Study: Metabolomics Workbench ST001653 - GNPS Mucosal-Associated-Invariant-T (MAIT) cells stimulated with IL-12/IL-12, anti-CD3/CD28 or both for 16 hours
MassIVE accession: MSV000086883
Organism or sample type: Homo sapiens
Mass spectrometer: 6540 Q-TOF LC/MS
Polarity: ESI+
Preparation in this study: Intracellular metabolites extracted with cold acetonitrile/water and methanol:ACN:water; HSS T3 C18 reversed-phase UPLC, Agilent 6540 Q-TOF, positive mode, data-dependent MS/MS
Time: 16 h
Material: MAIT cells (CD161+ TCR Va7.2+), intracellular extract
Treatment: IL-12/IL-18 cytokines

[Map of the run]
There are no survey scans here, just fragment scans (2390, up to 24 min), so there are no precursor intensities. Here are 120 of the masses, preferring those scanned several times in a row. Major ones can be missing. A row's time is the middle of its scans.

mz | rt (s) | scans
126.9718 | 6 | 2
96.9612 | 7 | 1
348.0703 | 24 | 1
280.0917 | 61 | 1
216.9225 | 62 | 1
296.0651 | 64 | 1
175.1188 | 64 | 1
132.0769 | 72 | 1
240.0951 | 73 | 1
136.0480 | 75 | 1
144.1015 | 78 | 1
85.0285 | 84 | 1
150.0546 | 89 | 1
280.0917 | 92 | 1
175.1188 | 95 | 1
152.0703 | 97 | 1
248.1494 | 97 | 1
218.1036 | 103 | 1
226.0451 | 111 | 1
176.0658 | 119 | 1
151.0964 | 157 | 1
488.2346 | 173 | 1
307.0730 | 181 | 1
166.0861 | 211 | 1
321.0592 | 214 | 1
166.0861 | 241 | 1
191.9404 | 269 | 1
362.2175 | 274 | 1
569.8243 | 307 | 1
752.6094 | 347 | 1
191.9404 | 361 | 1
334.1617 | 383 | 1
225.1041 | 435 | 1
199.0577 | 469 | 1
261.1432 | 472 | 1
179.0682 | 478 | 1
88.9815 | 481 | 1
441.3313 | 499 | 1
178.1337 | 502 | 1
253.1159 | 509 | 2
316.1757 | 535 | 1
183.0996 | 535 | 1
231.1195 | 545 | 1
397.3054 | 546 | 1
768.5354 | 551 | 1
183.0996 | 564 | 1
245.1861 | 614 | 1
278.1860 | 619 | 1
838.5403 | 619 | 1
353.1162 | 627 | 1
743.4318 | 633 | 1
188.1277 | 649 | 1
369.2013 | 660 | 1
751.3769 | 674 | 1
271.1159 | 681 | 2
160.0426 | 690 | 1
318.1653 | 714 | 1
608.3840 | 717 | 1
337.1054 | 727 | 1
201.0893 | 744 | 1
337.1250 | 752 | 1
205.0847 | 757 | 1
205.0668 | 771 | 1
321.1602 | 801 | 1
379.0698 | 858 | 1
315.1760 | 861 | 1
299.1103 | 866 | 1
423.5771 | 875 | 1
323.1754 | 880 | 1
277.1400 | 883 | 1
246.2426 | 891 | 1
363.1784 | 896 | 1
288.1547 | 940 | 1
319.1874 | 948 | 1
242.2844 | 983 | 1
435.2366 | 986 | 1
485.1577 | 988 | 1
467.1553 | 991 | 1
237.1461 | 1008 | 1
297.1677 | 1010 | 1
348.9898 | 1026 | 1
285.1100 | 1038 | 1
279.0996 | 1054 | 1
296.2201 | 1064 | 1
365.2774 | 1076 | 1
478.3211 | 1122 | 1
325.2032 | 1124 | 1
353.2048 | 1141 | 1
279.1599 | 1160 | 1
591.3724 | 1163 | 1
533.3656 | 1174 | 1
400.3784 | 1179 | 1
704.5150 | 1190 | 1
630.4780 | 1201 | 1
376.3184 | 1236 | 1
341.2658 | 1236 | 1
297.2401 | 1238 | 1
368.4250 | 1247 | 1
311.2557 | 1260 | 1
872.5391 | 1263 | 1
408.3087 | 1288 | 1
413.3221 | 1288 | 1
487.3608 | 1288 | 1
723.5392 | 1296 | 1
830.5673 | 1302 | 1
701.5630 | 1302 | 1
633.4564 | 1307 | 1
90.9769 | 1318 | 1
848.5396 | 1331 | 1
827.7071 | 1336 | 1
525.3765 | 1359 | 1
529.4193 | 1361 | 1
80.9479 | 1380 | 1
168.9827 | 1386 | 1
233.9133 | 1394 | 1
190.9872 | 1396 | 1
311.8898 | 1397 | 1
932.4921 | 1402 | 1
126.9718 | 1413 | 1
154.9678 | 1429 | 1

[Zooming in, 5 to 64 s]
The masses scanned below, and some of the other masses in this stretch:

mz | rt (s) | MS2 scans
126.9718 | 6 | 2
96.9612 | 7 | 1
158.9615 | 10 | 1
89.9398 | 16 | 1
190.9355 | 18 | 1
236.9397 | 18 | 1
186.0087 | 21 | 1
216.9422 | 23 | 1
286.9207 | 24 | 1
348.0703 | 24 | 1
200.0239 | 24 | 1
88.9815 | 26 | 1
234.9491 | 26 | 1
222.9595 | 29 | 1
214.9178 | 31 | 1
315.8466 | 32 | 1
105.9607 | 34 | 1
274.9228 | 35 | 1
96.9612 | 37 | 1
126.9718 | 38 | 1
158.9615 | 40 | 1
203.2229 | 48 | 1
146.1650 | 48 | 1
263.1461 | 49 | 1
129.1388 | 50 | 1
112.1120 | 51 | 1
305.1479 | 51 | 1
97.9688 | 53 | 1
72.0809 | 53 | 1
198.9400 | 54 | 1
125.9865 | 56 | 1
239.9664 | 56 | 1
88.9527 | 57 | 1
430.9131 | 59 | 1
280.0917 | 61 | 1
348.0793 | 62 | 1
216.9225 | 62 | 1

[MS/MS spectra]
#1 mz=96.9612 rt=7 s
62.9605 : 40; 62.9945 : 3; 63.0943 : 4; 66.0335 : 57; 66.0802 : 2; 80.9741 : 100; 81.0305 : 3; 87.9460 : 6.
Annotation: Likely inorganic or metal-containing ion. This scan alone may not settle the call. (p = 0.78)

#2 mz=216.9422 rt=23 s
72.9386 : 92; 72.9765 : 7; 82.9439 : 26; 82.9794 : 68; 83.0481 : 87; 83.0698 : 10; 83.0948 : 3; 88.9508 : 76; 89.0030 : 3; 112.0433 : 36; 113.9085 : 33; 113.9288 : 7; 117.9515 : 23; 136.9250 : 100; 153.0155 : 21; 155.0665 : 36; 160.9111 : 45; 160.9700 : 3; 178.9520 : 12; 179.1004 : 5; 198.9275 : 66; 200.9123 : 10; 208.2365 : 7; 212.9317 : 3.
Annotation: Likely inorganic or metal-containing ion. (p = 0.65)

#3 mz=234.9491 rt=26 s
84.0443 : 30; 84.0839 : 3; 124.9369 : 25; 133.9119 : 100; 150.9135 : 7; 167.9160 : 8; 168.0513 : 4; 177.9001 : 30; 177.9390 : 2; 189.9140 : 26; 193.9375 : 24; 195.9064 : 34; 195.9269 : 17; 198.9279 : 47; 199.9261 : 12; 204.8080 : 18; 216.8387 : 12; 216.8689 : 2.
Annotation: Likely inorganic or metal-containing ion. (p = 0.65)

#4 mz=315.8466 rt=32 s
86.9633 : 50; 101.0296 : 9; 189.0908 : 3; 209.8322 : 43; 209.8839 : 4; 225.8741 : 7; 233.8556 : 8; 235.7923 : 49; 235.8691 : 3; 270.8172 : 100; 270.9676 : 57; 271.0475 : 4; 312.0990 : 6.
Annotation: Likely inorganic or metal-containing ion. (p = 0.65)

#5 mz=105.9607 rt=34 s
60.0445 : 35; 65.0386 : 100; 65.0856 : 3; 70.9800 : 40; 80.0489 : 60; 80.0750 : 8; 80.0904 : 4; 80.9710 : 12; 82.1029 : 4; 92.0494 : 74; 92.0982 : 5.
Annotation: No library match. No formula scored well.

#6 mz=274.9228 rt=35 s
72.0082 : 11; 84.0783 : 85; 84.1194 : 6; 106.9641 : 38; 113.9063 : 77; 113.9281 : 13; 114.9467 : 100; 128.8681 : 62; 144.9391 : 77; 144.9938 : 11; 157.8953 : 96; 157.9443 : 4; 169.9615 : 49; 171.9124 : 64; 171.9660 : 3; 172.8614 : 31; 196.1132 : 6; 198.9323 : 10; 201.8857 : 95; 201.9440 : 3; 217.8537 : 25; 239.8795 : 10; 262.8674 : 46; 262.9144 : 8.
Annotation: Likely inorganic or metal-containing ion. (p = 0.65)

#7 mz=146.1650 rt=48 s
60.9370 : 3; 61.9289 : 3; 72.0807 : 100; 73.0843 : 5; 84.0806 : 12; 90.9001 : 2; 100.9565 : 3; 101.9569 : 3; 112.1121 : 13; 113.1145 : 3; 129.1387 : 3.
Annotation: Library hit: spermidine; C7H19N3; [M+H]+; NCCCCNCCCN. Stereochemistry is not determined. Belongs to Organonitrogen compounds.
Fragment ions: 72.0807 = C4H10N+ (*CCCCN); 129.1387 = C7H17N2+ (loss of NH3)

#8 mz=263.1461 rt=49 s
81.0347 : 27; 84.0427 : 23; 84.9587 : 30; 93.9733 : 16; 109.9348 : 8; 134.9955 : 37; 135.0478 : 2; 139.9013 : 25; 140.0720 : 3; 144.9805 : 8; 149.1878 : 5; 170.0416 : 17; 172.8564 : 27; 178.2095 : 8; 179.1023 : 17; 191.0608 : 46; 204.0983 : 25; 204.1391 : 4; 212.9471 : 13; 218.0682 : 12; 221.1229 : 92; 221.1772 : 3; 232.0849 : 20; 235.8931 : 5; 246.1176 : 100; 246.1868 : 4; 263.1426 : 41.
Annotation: Tentative composition C8H19N6O4+.

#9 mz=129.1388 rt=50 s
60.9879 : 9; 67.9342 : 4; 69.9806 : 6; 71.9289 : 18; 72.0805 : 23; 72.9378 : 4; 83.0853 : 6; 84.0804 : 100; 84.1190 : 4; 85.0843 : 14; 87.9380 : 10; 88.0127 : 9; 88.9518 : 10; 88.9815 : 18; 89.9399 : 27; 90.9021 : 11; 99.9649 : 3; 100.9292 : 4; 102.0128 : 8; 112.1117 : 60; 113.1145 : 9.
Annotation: Appears at about the same time as scan 7, and together they fit one molecule, C7H19N3, as [M+H]+ there and [M+H-NH3]+ here. So this ion is probably C7H17N2+.
Fragment ions: 72.0805 = C4H10N+ (loss of C3H7N); 83.0853 = C6H11+ (loss of CH6N2); 84.0804 = C5H10N+ (loss of C2H7N); 112.1117 = C7H14N+ (loss of NH3)

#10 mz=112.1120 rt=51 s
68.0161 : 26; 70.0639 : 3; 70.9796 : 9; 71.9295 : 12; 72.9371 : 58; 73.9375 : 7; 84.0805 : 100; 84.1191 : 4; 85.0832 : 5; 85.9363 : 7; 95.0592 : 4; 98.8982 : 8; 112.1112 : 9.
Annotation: Composition C7H14N+; not identified further. Possibly formed in the source. (p = 1.00).
Fragment ions: 84.0805 = C5H10N+ (loss of C2H4); 112.1112 = C7H14N+ precursor

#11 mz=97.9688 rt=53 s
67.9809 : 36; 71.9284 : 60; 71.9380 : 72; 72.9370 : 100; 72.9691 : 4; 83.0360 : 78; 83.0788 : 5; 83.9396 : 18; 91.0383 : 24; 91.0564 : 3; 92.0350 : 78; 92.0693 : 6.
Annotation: Likely inorganic or metal-containing ion. This scan alone may not settle the call. (p = 0.76)

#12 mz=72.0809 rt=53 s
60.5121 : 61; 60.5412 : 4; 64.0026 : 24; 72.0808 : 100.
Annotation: Composition C4H10N+; not identified further. This scan alone may not settle the call.

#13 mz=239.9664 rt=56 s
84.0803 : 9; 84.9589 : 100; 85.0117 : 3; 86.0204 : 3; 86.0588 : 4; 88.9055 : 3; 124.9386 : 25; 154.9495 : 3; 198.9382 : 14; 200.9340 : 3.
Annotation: Likely inorganic or metal-containing ion. (p = 0.80)

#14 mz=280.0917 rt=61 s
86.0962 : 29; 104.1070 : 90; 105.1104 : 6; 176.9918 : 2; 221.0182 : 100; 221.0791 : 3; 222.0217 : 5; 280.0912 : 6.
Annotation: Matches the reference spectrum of Glycero-3-phosphocholine. Formula C8H20NO6P, ion [M+Na]+, structure C[N+](C)(C)CCOP(=O)([O-])OCC(O)CO. No standard was run, so an isomer is possible. (Lipids and lipid-like molecules / Glycerophospholipids).
Fragment ions: 86.0962 = C5H12N+ (loss of C3H8NaO6P); 104.1070 = C5H14NO+ choline; 176.9918 = C3H7NaO5P+ (loss of C5H13NO); 221.0182 = C5H11NaO6P+ (*CCOP(=O)([O-])OCC(O)CO); 280.0912 = C8H20NNaO6P+ precursor

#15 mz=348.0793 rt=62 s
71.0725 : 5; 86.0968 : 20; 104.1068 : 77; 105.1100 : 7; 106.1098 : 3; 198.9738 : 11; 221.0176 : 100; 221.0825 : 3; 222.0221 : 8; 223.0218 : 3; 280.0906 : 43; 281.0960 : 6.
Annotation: Best formula C16H14FN3O3S as [M+H]+; not identified further.

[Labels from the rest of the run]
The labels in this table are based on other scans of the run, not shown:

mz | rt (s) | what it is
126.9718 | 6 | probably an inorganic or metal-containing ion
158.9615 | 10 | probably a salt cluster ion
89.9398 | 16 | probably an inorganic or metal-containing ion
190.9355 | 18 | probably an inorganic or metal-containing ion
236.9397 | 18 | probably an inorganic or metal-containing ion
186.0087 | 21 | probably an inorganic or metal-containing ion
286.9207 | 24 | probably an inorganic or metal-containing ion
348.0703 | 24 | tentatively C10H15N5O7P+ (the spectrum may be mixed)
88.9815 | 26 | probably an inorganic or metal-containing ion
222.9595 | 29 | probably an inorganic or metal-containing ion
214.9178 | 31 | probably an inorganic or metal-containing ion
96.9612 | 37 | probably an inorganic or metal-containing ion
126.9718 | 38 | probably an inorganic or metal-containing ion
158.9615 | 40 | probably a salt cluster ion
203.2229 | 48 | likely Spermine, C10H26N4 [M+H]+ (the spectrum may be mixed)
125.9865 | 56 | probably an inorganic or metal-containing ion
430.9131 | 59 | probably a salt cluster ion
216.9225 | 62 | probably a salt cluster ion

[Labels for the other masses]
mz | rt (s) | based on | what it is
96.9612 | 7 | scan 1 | probably an inorganic or metal-containing ion
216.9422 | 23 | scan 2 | probably an inorganic or metal-containing ion
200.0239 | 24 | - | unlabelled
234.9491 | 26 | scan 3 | probably an inorganic or metal-containing ion
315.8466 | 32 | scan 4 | probably an inorganic or metal-containing ion
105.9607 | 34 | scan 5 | unlabelled
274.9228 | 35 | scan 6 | probably an inorganic or metal-containing ion
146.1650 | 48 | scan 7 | putatively spermidine, C7H19N3 [M+H]+
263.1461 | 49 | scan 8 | tentatively C8H19N6O4+
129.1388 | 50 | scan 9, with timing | probably [M+H-NH3]+ of the molecule that gives 146.1650 (putatively spermidine)
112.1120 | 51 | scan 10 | C7H14N+
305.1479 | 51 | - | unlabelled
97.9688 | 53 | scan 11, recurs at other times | probably an inorganic or metal-containing ion (perhaps background, or a peak's tail)
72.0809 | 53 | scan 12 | probably C4H10N+
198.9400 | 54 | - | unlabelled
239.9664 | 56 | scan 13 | probably an inorganic or metal-containing ion
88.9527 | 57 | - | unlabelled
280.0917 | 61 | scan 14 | putatively Glycero-3-phosphocholine, C8H20NO6P [M+Na]+
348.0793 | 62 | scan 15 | probably C16H14FN3O3S [M+H]+

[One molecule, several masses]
- At 48 s, 2 masses probably come from one molecule, putatively spermidine (C7H19N3): 146.1650 [M+H]+ and 129.1388 [M+H-NH3]+.